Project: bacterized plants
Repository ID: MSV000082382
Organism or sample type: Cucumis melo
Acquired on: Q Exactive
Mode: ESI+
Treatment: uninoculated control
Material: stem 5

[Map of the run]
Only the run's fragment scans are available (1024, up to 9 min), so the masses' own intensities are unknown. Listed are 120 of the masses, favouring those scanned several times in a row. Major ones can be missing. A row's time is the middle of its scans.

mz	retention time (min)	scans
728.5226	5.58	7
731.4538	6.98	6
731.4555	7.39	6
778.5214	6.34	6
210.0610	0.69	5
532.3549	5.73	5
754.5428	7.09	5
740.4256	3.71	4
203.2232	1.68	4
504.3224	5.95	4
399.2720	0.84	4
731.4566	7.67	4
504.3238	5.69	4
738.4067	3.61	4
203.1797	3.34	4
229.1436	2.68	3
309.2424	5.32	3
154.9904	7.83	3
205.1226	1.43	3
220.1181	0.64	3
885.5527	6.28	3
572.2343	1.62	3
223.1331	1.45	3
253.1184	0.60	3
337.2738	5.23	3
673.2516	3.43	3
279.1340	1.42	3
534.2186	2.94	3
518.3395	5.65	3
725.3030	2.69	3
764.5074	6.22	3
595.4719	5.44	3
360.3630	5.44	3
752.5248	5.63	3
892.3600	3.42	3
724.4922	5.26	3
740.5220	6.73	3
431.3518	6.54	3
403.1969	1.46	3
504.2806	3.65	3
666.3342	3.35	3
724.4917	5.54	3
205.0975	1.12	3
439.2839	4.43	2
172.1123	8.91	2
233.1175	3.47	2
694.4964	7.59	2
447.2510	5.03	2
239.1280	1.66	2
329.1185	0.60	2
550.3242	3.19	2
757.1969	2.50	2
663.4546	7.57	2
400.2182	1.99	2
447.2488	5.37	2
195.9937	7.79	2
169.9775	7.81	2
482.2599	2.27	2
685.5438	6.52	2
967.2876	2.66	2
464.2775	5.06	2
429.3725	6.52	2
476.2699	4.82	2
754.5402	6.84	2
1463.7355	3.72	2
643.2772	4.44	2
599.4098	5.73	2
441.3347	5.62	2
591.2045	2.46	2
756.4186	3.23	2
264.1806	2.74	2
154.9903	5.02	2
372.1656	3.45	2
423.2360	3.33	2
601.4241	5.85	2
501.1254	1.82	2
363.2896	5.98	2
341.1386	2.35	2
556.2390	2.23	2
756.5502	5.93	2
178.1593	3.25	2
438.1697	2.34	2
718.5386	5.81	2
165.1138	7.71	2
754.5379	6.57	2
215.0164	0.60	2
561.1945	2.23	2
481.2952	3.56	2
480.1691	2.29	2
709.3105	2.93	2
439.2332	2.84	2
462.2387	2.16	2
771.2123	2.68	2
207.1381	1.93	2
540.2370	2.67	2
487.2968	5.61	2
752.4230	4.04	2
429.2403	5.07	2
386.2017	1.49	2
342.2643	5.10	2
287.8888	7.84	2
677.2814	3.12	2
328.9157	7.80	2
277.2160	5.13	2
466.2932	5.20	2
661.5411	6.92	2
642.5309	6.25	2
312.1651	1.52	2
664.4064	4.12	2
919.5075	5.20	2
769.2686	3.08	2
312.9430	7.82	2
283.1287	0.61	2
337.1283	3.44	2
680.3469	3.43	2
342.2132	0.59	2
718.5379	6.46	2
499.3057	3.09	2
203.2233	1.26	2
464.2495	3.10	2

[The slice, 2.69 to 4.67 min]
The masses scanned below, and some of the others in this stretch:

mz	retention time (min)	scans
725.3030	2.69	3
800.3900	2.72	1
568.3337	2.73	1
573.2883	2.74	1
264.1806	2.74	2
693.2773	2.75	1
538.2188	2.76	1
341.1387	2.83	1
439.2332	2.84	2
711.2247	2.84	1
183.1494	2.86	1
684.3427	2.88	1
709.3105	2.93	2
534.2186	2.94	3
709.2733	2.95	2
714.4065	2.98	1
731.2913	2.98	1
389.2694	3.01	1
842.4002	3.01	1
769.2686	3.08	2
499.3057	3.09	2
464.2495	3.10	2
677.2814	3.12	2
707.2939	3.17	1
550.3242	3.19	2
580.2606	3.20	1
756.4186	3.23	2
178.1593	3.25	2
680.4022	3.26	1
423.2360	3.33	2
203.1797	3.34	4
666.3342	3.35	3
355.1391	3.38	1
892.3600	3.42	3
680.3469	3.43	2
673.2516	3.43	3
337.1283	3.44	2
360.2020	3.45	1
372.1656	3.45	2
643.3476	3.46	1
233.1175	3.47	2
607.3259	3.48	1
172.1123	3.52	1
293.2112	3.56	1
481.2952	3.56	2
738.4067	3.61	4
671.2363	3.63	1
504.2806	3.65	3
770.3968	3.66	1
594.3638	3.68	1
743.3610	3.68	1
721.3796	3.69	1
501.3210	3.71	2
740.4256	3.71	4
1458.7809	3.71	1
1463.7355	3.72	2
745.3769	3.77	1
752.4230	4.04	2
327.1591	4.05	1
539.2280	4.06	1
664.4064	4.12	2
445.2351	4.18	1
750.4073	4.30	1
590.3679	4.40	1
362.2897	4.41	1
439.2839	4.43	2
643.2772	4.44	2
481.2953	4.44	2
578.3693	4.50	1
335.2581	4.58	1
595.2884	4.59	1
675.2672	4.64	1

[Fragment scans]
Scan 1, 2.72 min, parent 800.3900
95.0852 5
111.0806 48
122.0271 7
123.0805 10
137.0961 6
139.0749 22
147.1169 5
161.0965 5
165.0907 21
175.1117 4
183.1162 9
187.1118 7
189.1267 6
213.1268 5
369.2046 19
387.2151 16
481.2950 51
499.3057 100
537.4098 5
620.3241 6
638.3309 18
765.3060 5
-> Tentative composition C39H62NO14S+.
Peak assignments:
  638.3309: C36H48NO9+
  620.3241: C33H50NO8S+
  499.3057: C30H43O6+
  481.2950: C30H41O5+
  387.2151: C27H31S+
  213.1268: C15H17O+
  189.1267: C13H17O+
  187.1118: C13H15O+
  183.1162: C14H15+
  175.1117: C12H15O+
  165.0907: C10H13O2+
  161.0965: C11H13O+
  147.1169: C11H15+
  139.0749: C8H11O2+
  137.0961: C9H13O+
  123.0805: C8H11O+
  122.0271: C3H8NO2S+
  111.0806: C7H11O+
  95.0852: C7H11+

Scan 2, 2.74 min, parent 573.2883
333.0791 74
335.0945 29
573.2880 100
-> Tentative composition C26H46NaO12+.
Peak assignments:
  573.2880: C26H46NaO12+ precursor
  335.0945: C11H20NaO10+
  333.0791: C11H18NaO10+

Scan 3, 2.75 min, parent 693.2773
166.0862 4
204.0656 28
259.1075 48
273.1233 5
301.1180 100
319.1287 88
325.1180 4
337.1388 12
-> Tentative composition C35H41N4O11+.
Peak assignments:
  337.1388: C16H21N2O6+
  325.1180: C18H17N2O4+
  319.1287: C16H19N2O5+
  301.1180: C16H17N2O4+
  273.1233: C15H17N2O3+
  259.1075: C14H15N2O3+
  204.0656: C11H10NO3+
  166.0862: C9H12NO2+

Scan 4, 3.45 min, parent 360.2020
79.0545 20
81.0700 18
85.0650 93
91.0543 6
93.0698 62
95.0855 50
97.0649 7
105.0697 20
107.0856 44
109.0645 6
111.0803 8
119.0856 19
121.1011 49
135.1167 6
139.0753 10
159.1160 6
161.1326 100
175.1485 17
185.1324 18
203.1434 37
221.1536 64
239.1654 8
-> Likely formula C17H26O7 ([M+NH4]+, ion C17H30NO7+). Another ion of the same compound would help confirm this.
Peak assignments:
  221.1536: C14H21O2+
  203.1434: C14H19O+
  185.1324: C14H17+
  175.1485: C13H19+
  161.1326: C12H17+
  159.1160: C12H15+
  139.0753: C8H11O2+
  135.1167: C10H15+
  121.1011: C9H13+
  119.0856: C9H11+
  111.0803: C7H11O+
  109.0645: C7H9O+
  107.0856: C8H11+
  105.0697: C8H9+
  97.0649: C6H9O+
  95.0855: C7H11+
  93.0698: C7H9+
  91.0543: C7H7+
  85.0650: C5H9O+
  81.0700: C6H9+
  79.0545: C6H7+

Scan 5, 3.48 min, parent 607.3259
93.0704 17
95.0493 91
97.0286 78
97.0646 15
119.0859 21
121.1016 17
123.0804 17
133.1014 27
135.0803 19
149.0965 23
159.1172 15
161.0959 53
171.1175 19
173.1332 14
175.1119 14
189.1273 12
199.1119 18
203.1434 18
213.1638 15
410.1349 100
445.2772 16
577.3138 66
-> Tentative composition C36H47O8+. Another ion of the same compound would help confirm this.
Peak assignments:
  410.1349: C23H22O7+•
  213.1638: C16H21+
  203.1434: C14H19O+
  199.1119: C14H15O+
  189.1273: C13H17O+
  175.1119: C12H15O+
  173.1332: C13H17+
  171.1175: C13H15+
  161.0959: C11H13O+
  159.1172: C12H15+
  149.0965: C10H13O+
  135.0803: C9H11O+
  133.1014: C10H13+
  123.0804: C8H11O+
  121.1016: C9H13+
  119.0859: C9H11+
  97.0646: C6H9O+
  97.0286: C5H5O2+
  95.0493: C6H7O+
  93.0704: C7H9+

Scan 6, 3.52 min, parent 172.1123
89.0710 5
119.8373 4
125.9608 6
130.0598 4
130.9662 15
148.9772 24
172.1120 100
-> Likely inorganic or metal-containing ion.

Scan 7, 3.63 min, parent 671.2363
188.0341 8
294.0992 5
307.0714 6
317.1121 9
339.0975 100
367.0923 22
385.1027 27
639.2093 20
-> Tentative composition C35H35N4O10+.
Peak assignments:
  639.2093: C34H31N4O9+
  385.1027: C19H17N2O7+
  367.0923: C19H15N2O6+
  339.0975: C18H15N2O5+
  317.1121: C16H17N2O5+
  307.0714: C17H11N2O4+
  188.0341: C10H6NO3+

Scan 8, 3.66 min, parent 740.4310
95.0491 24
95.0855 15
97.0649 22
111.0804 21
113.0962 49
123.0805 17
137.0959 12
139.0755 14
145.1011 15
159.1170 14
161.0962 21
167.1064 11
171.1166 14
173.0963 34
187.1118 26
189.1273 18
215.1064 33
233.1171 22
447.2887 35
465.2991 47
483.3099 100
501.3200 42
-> By mass alone: 171.1166 C13H15+, 159.1170 C12H15+, 145.1011 C11H13+, 139.0755 C8H11O2+, 137.0959 C9H13O+, 123.0805 C8H11O+, 113.0962 C7H13O+, 111.0804 C7H11O+, 97.0649 C6H9O+, 95.0855 C7H11+, 95.0491 C6H7O+. Candidate ion formulas, none certain: C49H58NO5+, score 0.40. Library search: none.

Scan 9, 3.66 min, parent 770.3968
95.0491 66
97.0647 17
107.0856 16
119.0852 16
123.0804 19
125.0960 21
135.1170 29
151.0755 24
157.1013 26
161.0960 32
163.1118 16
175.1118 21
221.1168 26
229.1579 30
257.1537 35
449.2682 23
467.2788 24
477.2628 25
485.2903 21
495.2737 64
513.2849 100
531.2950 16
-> Likely formula C38H56O15 ([M+NH4]+, ion C38H60NO15+).
Peak assignments:
  531.2950: C30H43O8+
  513.2849: C30H41O7+
  485.2903: C29H41O6+
  467.2788: C29H39O5+
  257.1537: C17H21O2+
  229.1579: C16H21O+
  221.1168: C13H17O3+
  175.1118: C12H15O+
  163.1118: C11H15O+
  161.0960: C11H13O+
  157.1013: C12H13+
  151.0755: C9H11O2+
  135.1170: C10H15+
  125.0960: C8H13O+
  123.0804: C8H11O+
  119.0852: C9H11+
  107.0856: C8H11+
  97.0647: C6H9O+
  95.0491: C6H7O+

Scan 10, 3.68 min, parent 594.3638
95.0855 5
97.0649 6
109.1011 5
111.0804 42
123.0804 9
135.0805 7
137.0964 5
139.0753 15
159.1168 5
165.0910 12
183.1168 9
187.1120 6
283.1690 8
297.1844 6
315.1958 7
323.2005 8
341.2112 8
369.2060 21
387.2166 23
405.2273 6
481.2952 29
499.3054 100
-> Tentatively CC(=O)OC(C)(C)C=CC(=O)C(C)(O)C1C(O)CC2(C)C3C(O)C=C4C(CC(O)C(O)C4(C)C)C3(C)C(=O)CC12C or a related isomer (C32H48O9, [M+NH4]+). Likely class: Steroids and steroid derivatives.
Chance of each structure for C32H48O9 [M+NH4]+:
  CC(=O)OC(C)(C)C=CC(=O)C(C)(O)C1C(O)CC2(C)C3C(O)C=C4C(CC(O)C(O)C4(C)C)C3(C)C(=O)CC12C: 0.34
  CC(=O)OC1C(C(C)(O)C(=O)C=CC(C)(C)O)C2(C)CC(=O)C3(C)C4CC(O)C(O)C(C)(C)C4=CCC3C2(C)C1O: 0.05
  CC(=O)OC(C)(C)C=CC(=O)C(C)(O)C1C(O)CC2(C)C3CC=C(C(C)C)C(CC(=O)CO)C3(CO)C(=O)CC12C: 0.04
  CC(=O)OC1C(O)C(C(C)(O)C(=O)C=CC(C)(C)O)C2(C)CC(=O)C3(C)C4CC(O)C(O)C(C)(C)C4=CCC3C12C: 0.04
  none of these: 0.53
Peak assignments:
  499.3054: C30H43O6+
  481.2952: C30H41O5+
  405.2273: C23H33O6+
  387.2166: C23H31O5+
  341.2112: C22H29O3+
  323.2005: C22H27O2+
  315.1958: C20H27O3+
  297.1844: C20H25O2+
  283.1690: C19H23O2+
  187.1120: C13H15O+
  183.1168: C14H15+
  165.0910: C10H13O2+
  159.1168: C12H15+
  139.0753: C8H11O2+
  137.0964: C9H13O+
  135.0805: C9H11O+
  123.0804: C8H11O+
  111.0804: C7H11O+
  109.1011: C8H13+
  97.0649: C6H9O+
  95.0855: C7H11+

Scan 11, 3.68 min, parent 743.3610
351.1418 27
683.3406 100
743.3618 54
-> [M+Na]+ of C38H56O13; probably Cucurbitacin B 2-O-beta-D-glucoside, CC(=O)OC(C)(C)C=CC(=O)C(C)(O)C1C(O)CC2(C)C3CC=C4C(CC(OC5OC(CO)C(O)C(O)C5O)C(=O)C4(C)C)C3(C)C(=O)CC12C or a near isomer. Likely class: Steroids and steroid derivatives.
Chance of each structure for C38H56O13 [M+Na]+:
  Cucurbitacin B 2-O-beta-D-glucoside, CC(=O)OC(C)(C)C=CC(=O)C(C)(O)C1C(O)CC2(C)C3CC=C4C(CC(OC5OC(CO)C(O)C(O)C5O)C(=O)C4(C)C)C3(C)C(=O)CC12C: 0.49
  CC(=O)OC(C)(C)C=CC(=O)C(C)(O)C1C(OC2OC(CO)C(O)C(O)C2O)CC2(C)C3CC=C4C(CC(O)C(=O)C4(C)C)C3(C)C(=O)CC12C: 0.05
  CC(=O)OC(C)(C)C=CC(=O)C(C)(O)C1C(O)CC2(C)C3CC=C4C(CC5OC6OC(CO)C(O)C(O)C6OC5(O)C4(C)C)C3(C)C(=O)CC12C: 0.05
  none of these: 0.41
Peak assignments:
  743.3618: C38H56NaO13+ precursor
  683.3406: C36H52NaO11+
  351.1418: C16H24NaO7+

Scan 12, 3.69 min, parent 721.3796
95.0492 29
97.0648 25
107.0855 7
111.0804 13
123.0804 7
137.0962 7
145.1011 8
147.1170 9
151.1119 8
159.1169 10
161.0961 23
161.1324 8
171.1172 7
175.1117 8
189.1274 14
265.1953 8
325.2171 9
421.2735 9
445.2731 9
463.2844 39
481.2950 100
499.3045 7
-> Elutes with scan 11, and the two masses fit one molecule, C38H56O13, as [M+Na]+ there and [M+H]+ here. [M+H]+, C38H56O13, CC(=O)OC(C)(C)C=CC(=O)C(C)(O)C1C(O)CC2(C)C3CC=C4C(CC(OC5OC(CO)C(O)C(O)C5O)C(=O)C4(C)C)C3(C)C(=O)CC12C, Cucurbitacin B 2-O-beta-D-glucoside [level 2] Regioisomers cannot be ruled out by MS2. Belongs to Lipids and lipid-like molecules > Steroids and steroid derivatives.
Peak assignments:
  499.3045: C30H43O6+
  481.2950: C30H41O5+
  463.2844: C30H39O4+
  421.2735: C28H37O3+
  325.2171: C22H29O2+
  265.1953: C20H25+
  189.1274: C13H17O+
  175.1117: C12H15O+
  171.1172: C13H15+
  161.1324: C12H17+
  161.0961: C11H13O+
  159.1169: C12H15+
  151.1119: C10H15O+
  147.1170: C11H15+
  145.1011: C11H13+
  137.0962: C9H13O+
  123.0804: C8H11O+
  111.0804: C7H11O+
  107.0855: C8H11+
  97.0648: C6H9O+
  95.0492: C6H7O+

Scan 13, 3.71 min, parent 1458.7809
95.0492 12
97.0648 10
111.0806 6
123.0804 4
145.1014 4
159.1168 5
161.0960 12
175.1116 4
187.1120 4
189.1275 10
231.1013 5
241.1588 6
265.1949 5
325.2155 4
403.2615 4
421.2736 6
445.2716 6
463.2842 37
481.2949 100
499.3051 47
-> Tentatively Cucurbitacin B 2-O-beta-D-glucoside, CC(=O)OC(C)(C)C=CC(=O)C(C)(O)C1C(O)CC2(C)C3CC=C4C(CC(OC5OC(CO)C(O)C(O)C5O)C(=O)C4(C)C)C3(C)C(=O)CC12C or a related isomer (C38H56O13, [2M+NH4]+). Likely class: Steroids and steroid derivatives. Another ion of the same compound would help confirm this.
Peak assignments:
  499.3051: C30H43O6+
  481.2949: C30H41O5+
  463.2842: C30H39O4+
  421.2736: C28H37O3+
  325.2155: C22H29O2+
  265.1949: C20H25+
  241.1588: C17H21O+
  231.1013: C14H15O3+
  189.1275: C13H17O+
  187.1120: C13H15O+
  175.1116: C12H15O+
  161.0960: C11H13O+
  159.1168: C12H15+
  145.1014: C11H13+
  123.0804: C8H11O+
  111.0806: C7H11O+
  97.0648: C6H9O+
  95.0492: C6H7O+

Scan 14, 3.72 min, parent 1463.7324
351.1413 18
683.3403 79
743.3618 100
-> Comes out with scan 11, and together they fit one molecule, C38H56O13, as [M+Na]+ there and [2M+Na]+ here. So this ion is probably C76H112NaO26+.

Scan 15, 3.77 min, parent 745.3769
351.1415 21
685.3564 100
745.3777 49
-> Tentatively Arvenin II, CC(=O)OC(C)(C)CCC(=O)C(C)(O)C1C(O)CC2(C)C3CC=C4C(CC(OC5OC(CO)C(O)C(O)C5O)C(=O)C4(C)C)C3(C)C(=O)CC12C or a related isomer (C38H58O13, [M+Na]+). Likely class: Steroids and steroid derivatives.
Peak assignments:
  745.3777: C38H58NaO13+ precursor
  685.3564: C36H54NaO11+
  351.1415: C16H24NaO7+

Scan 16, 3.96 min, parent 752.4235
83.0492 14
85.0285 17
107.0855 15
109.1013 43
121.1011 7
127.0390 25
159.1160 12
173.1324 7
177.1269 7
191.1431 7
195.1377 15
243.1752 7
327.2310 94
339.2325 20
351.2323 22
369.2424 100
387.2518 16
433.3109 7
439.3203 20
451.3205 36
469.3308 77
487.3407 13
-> Likely formula C39H58O13 ([M+NH4]+, ion C39H62NO13+). A better scan would help confirm this.
Peak assignments:
  487.3407: C30H47O5+
  469.3308: C30H45O4+
  451.3205: C30H43O3+
  439.3203: C29H43O3+
  433.3109: C30H41O2+
  387.2518: C24H35O4+
  369.2424: C24H33O3+
  351.2323: C24H31O2+
  339.2325: C23H31O2+
  327.2310: C22H31O2+
  243.1752: C17H23O+
  195.1377: C12H19O2+
  191.1431: C13H19O+
  177.1269: C12H17O+
  173.1324: C13H17+
  159.1160: C12H15+
  127.0390: C6H7O3+
  121.1011: C9H13+
  109.1013: C8H13+
  107.0855: C8H11+
  85.0285: C4H5O2+
  83.0492: C5H7O+

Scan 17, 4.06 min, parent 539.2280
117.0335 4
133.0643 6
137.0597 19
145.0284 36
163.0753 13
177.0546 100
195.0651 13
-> Likely Hanultarin, COc1cc(C=CC(=O)OCC(Cc2ccc(O)c(OC)c2)C(CO)Cc2ccc(O)c(OC)c2)ccc1O (C30H34O9, [M+H]+). Likely class: Dibenzylbutane lignans.
Chance of each structure for C30H34O9 [M+H]+:
  Hanultarin, COc1cc(C=CC(=O)OCC(Cc2ccc(O)c(OC)c2)C(CO)Cc2ccc(O)c(OC)c2)ccc1O: 0.75
  none of these: 0.25
Peak assignments:
  195.0651: C10H11O4+
  177.0546: C10H9O3+ feruloyl acylium
  163.0753: C10H11O2+
  145.0284: C9H5O2+
  137.0597: C8H9O2+
  133.0643: C9H9O+
  117.0335: C8H5O+

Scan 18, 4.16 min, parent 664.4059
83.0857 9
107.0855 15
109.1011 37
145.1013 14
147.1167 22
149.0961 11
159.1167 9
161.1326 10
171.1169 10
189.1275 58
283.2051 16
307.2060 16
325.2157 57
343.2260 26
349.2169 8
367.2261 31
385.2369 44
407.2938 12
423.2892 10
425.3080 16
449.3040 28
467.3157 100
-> Likely formula C36H54O10 ([M+NH4]+, ion C36H58NO10+). Likely class: Steroids and steroid derivatives.
Chance of each structure for C36H54O10 [M+NH4]+:
  CC(C)=CC1CC(C)(O)C2C(CC3(C)C4CC=C5C(CC(OC6OC(CO)C(O)C(O)C6O)C(=O)C5(C)C)C4(C)C(=O)CC23C)O1 (in silico): 0.12
  none of these: 0.88
Peak assignments:
  467.3157: C30H43O4+
  423.2892: C28H39O3+
  407.2938: C28H39O2+
  385.2369: C24H33O4+
  367.2261: C24H31O3+
  349.2169: C24H29O2+
  343.2260: C22H31O3+
  325.2157: C22H29O2+
  307.2060: C22H27O+
  283.2051: C20H27O+
  189.1275: C13H17O+
  171.1169: C13H15+
  161.1326: C12H17+
  159.1167: C12H15+
  149.0961: C10H13O+
  147.1167: C11H15+
  145.1013: C11H13+
  109.1011: C8H13+
  107.0855: C8H11+
  83.0857: C6H11+

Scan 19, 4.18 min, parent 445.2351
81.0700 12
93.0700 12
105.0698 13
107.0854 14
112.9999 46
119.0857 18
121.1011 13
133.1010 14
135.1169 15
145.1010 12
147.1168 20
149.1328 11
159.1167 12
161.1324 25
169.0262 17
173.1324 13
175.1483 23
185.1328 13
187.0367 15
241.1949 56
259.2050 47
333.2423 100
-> Likely formula C22H37O7P ([M+H]+, ion C22H38O7P+).
Chance of each structure for C22H37O7P [M+H]+:
  CCC=CCC=CCC=CCC=CCCCCC(=O)OCC(O)COP(=O)(O)OC (in silico): 0.08
  CCC=CCC=CCC=CCC=CCCCCC(=O)OC(CO)COP(=O)(O)OC (in silico): 0.03
  none of these: 0.89
Peak assignments:
  333.2423: C21H33O3+
  259.2050: C18H27O+
  241.1949: C18H25+
  187.0367: C4H12O6P+
  185.1328: C14H17+
  175.1483: C13H19+
  173.1324: C13H17+
  169.0262: C4H10O5P+
  161.1324: C12H17+
  159.1167: C12H15+
  149.1328: C11H17+
  147.1168: C11H15+
  145.1010: C11H13+
  135.1169: C10H15+
  133.1010: C10H13+
  121.1011: C9H13+
  119.0857: C9H11+
  112.9999: CH6O4P+
  107.0854: C8H11+
  105.0698: C8H9+
  93.0700: C7H9+
  81.0700: C6H9+

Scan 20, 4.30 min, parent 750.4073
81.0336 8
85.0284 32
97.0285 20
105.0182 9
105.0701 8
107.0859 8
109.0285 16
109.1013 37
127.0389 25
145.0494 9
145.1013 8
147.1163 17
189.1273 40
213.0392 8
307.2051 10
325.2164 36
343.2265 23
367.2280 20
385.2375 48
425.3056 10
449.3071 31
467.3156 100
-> Likely formula C39H56O13 ([M+NH4]+, ion C39H60NO13+).
Chance of each structure for C39H56O13 [M+NH4]+:
  CC(C)=CC1CC(C)(O)C2C(CC3(C)C4CC=C5C(CC(OC6OC(COC(=O)CC(=O)O)C(O)C(O)C6O)C(=O)C5(C)C)C4(C)C(=O)CC23C)O1 (in silico): 0.17
  none of these: 0.83
Peak assignments:
  467.3156: C30H43O4+
  425.3056: C28H41O3+
  385.2375: C24H33O4+
  367.2280: C24H31O3+
  343.2265: C22H31O3+
  325.2164: C22H29O2+
  307.2051: C22H27O+
  213.0392: C9H9O6+
  189.1273: C13H17O+
  147.1163: C11H15+
  145.1013: C11H13+
  145.0494: C6H9O4+
  127.0389: C6H7O3+
  109.1013: C8H13+
  109.0285: C6H5O2+
  107.0859: C8H11+
  105.0701: C8H9+
  105.0182: C3H5O4+
  97.0285: C5H5O2+
  85.0284: C4H5O2+
  81.0336: C5H5O+

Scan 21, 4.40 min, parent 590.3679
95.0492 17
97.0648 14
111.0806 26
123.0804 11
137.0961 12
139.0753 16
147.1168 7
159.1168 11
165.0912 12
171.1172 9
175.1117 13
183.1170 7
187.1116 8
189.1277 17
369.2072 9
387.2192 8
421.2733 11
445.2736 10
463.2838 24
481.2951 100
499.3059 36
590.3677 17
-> [M+NH4]+ of C33H48O8; best candidate, uncertain: CCC(=O)OC(C)(C)C=CC(=O)C(C)(O)C1C(O)CC2(C)C3CC=C4C(CC(O)C(=O)C4(C)C)C3(C)C(=O)CC12C. Likely class: Steroids and steroid derivatives.
Chance of each structure for C33H48O8 [M+NH4]+:
  CCC(=O)OC(C)(C)C=CC(=O)C(C)(O)C1C(O)CC2(C)C3CC=C4C(CC(O)C(=O)C4(C)C)C3(C)C(=O)CC12C: 0.62
  none of these: 0.38
Peak assignments:
  590.3677: C33H52NO8+ precursor
  499.3059: C30H43O6+
  481.2951: C30H41O5+
  463.2838: C30H39O4+
  445.2736: C30H37O3+
  369.2072: C23H29O4+
  189.1277: C13H17O+
  187.1116: C13H15O+
  183.1170: C14H15+
  175.1117: C12H15O+
  171.1172: C13H15+
  165.0912: C10H13O2+
  159.1168: C12H15+
  147.1168: C11H15+
  139.0753: C8H11O2+
  137.0961: C9H13O+
  123.0804: C8H11O+
  111.0806: C7H11O+
  97.0648: C6H9O+
  95.0492: C6H7O+

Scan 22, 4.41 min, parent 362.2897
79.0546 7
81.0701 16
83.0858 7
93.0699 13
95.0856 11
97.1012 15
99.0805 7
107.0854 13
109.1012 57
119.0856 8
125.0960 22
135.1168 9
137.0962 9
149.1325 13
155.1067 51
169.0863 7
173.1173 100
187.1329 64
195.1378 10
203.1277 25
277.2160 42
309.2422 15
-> Likely formula C19H36O5 ([M+NH4]+, ion C19H40NO5+). Likely class: Fatty Acyls.
Peak assignments:
  309.2422: C19H33O3+
  277.2160: C18H29O2+
  203.1277: C10H19O4+
  195.1378: C12H19O2+
  187.1329: C10H19O3+
  173.1173: C9H17O3+
  169.0863: C9H13O3+
  155.1067: C9H15O2+
  149.1325: C11H17+
  137.0962: C9H13O+
  135.1168: C10H15+
  125.0960: C8H13O+
  119.0856: C9H11+
  109.1012: C8H13+
  107.0854: C8H11+
  99.0805: C6H11O+
  97.1012: C7H13+
  95.0856: C7H11+
  93.0699: C7H9+
  83.0858: C6H11+
  81.0701: C6H9+
  79.0546: C6H7+

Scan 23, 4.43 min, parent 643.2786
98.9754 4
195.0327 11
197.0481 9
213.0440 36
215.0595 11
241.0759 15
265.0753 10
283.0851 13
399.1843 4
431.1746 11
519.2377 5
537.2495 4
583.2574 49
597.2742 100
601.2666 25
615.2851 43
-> Mass differences fit CO to 615.2851, C2H2O to 601.2666, CH2O2 to 597.2742, C2H4O2 to 583.2574. Candidate ion formulas, none certain: C34H44ClN2O8+, score 0.11. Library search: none.

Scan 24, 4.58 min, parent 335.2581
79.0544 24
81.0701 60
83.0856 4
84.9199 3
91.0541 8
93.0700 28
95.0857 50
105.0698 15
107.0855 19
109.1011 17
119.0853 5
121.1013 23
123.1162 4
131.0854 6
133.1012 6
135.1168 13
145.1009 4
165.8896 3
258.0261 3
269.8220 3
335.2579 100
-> Tentatively the lipid MG 18:3 (C21H36O4, [M+H-H2O]+).
Peak assignments:
  335.2579: C21H35O3+ precursor
  145.1009: C11H13+
  135.1168: C10H15+
  133.1012: C10H13+
  131.0854: C10H11+
  123.1162: C9H15+
  121.1013: C9H13+
  119.0853: C9H11+
  109.1011: C8H13+
  107.0855: C8H11+
  105.0698: C8H9+
  95.0857: C7H11+
  93.0700: C7H9+
  91.0541: C7H7+
  83.0856: C6H11+
  81.0701: C6H9+
  79.0544: C6H7+

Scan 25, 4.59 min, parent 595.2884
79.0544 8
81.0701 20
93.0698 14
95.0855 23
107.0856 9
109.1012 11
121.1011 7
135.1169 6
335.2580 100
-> Likely the lipid LPI 18:3 (C27H47O12P, [M+H]+).
Peak assignments:
  335.2580: C21H35O3+
  135.1169: C10H15+
  121.1011: C9H13+
  109.1012: C8H13+
  107.0856: C8H11+
  95.0855: C7H11+
  93.0698: C7H9+
  81.0701: C6H9+
  79.0544: C6H7+

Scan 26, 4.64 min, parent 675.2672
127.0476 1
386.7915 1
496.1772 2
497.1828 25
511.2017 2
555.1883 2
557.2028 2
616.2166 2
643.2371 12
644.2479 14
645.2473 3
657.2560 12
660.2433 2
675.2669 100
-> Mass differences fit H2O to 657.2560. Candidate ion formulas, none certain: C38H40N2NaO8+, score 0.72. If right, neutral C38H40N2O8, [M+Na]+. Assuming C38H40N2NaO8+: fragments: 657.2560 C38H38N2NaO7+, 555.1883 C33H28N2NaO5+, 497.1828 C31H26N2NaO3+, 496.1772 C30H26NO6+, 127.0476 C3H8N2NaO2+. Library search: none.

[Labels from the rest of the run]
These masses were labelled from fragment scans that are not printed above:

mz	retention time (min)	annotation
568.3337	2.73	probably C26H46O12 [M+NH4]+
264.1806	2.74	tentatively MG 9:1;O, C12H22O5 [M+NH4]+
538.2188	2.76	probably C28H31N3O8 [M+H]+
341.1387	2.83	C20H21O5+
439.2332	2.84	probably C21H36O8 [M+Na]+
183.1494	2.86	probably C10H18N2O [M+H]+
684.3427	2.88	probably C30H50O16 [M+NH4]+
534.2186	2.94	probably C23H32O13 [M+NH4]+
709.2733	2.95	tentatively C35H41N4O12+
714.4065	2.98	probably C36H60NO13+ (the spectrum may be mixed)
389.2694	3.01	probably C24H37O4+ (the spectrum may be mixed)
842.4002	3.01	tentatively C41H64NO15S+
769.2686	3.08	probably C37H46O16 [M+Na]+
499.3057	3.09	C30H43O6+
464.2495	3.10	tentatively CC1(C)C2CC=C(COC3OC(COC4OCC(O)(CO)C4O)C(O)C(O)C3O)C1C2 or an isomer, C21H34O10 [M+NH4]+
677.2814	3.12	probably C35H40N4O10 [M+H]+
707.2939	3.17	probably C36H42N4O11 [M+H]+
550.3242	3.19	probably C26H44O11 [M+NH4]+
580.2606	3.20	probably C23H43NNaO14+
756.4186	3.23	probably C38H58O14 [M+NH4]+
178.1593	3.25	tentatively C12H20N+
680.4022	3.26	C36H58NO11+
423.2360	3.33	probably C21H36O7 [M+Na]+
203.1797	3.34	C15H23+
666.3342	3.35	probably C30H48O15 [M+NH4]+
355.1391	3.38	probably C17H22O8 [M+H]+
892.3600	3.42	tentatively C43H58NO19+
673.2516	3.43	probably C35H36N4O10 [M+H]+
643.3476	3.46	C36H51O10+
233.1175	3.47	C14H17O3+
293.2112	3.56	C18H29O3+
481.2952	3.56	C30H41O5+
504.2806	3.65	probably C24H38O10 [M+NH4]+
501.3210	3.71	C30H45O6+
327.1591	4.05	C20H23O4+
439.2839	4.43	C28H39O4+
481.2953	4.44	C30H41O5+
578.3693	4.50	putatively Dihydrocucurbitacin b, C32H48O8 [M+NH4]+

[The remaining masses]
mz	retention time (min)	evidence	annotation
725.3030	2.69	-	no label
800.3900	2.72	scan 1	tentatively C39H62NO14S+
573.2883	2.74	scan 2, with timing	probably [M+Na]+ of the molecule that gives 568.3337 (C26H46O12)
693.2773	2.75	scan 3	tentatively C35H41N4O11+
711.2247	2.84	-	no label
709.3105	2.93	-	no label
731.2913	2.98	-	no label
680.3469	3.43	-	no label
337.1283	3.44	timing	probably [M+H-H2O]+ of the molecule that gives 355.1391 (C17H22O8)
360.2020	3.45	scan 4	probably C17H26O7 [M+NH4]+
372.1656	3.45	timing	probably [M+NH4]+ of the molecule that gives 355.1391 (C17H22O8)
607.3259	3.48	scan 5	tentatively C36H47O8+
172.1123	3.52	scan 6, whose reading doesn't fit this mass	no label
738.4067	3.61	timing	probably [M+NH4]+ of the molecule that gives 721.3796 (putatively Cucurbitacin B 2-O-beta-D-glucoside or an isomer)
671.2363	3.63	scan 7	tentatively C35H35N4O10+
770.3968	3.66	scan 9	probably C38H56O15 [M+NH4]+
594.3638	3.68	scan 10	tentatively CC(=O)OC(C)(C)C=CC(=O)C(C)(O)C1C(O)CC2(C)C3C(O)C=C4C(CC(O)C(O)C4(C)C)C3(C)C(=O)CC12C or an isomer, C32H48O9 [M+NH4]+
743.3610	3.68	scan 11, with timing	probably [M+Na]+ of the molecule that gives 721.3796 (putatively Cucurbitacin B 2-O-beta-D-glucoside or an isomer)
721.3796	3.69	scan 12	putatively Cucurbitacin B 2-O-beta-D-glucoside or an isomer, C38H56O13 [M+H]+
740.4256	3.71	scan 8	no label
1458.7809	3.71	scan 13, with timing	probably [2M+NH4]+ of the molecule that gives 721.3796 (putatively Cucurbitacin B 2-O-beta-D-glucoside or an isomer)
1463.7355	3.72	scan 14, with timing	probably [2M+Na]+ of the molecule that gives 721.3796 (putatively Cucurbitacin B 2-O-beta-D-glucoside or an isomer)
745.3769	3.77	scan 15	tentatively Arvenin II or an isomer, C38H58O13 [M+Na]+
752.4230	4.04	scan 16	probably C39H58O13 [M+NH4]+
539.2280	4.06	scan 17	likely Hanultarin, C30H34O9 [M+H]+
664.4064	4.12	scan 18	probably C36H54O10 [M+NH4]+
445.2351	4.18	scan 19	probably C22H37O7P [M+H]+
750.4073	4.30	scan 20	probably C39H56O13 [M+NH4]+
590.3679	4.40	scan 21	tentatively CCC(=O)OC(C)(C)C=CC(=O)C(C)(O)C1C(O)CC2(C)C3CC=C4C(CC(O)C(=O)C4(C)C)C3(C)C(=O)CC12C, C33H48O8 [M+NH4]+
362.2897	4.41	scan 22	probably C19H36O5 [M+NH4]+
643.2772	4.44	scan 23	no label
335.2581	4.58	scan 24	tentatively MG 18:3, C21H36O4 [M+H-H2O]+
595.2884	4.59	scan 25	likely LPI 18:3, C27H47O12P [M+H]+
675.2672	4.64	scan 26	no label

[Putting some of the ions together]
- At 2.73 min, 2 masses probably come from one molecule, C26H46O12: 568.3337 [M+NH4]+ and 573.2883 [M+Na]+.
- At 3.38 min, 3 masses probably come from one molecule, C17H22O8: 355.1391 [M+H]+, 372.1656 [M+NH4]+ and 337.1283 [M+H-H2O]+.
- At 3.69 min, 5 masses probably come from one molecule, putatively Cucurbitacin B 2-O-beta-D-glucoside or an isomer (C38H56O13): 721.3796 [M+H]+, 743.3610 [M+Na]+, 738.4067 [M+NH4]+, 1463.7355 [2M+Na]+ and 1458.7809 [2M+NH4]+.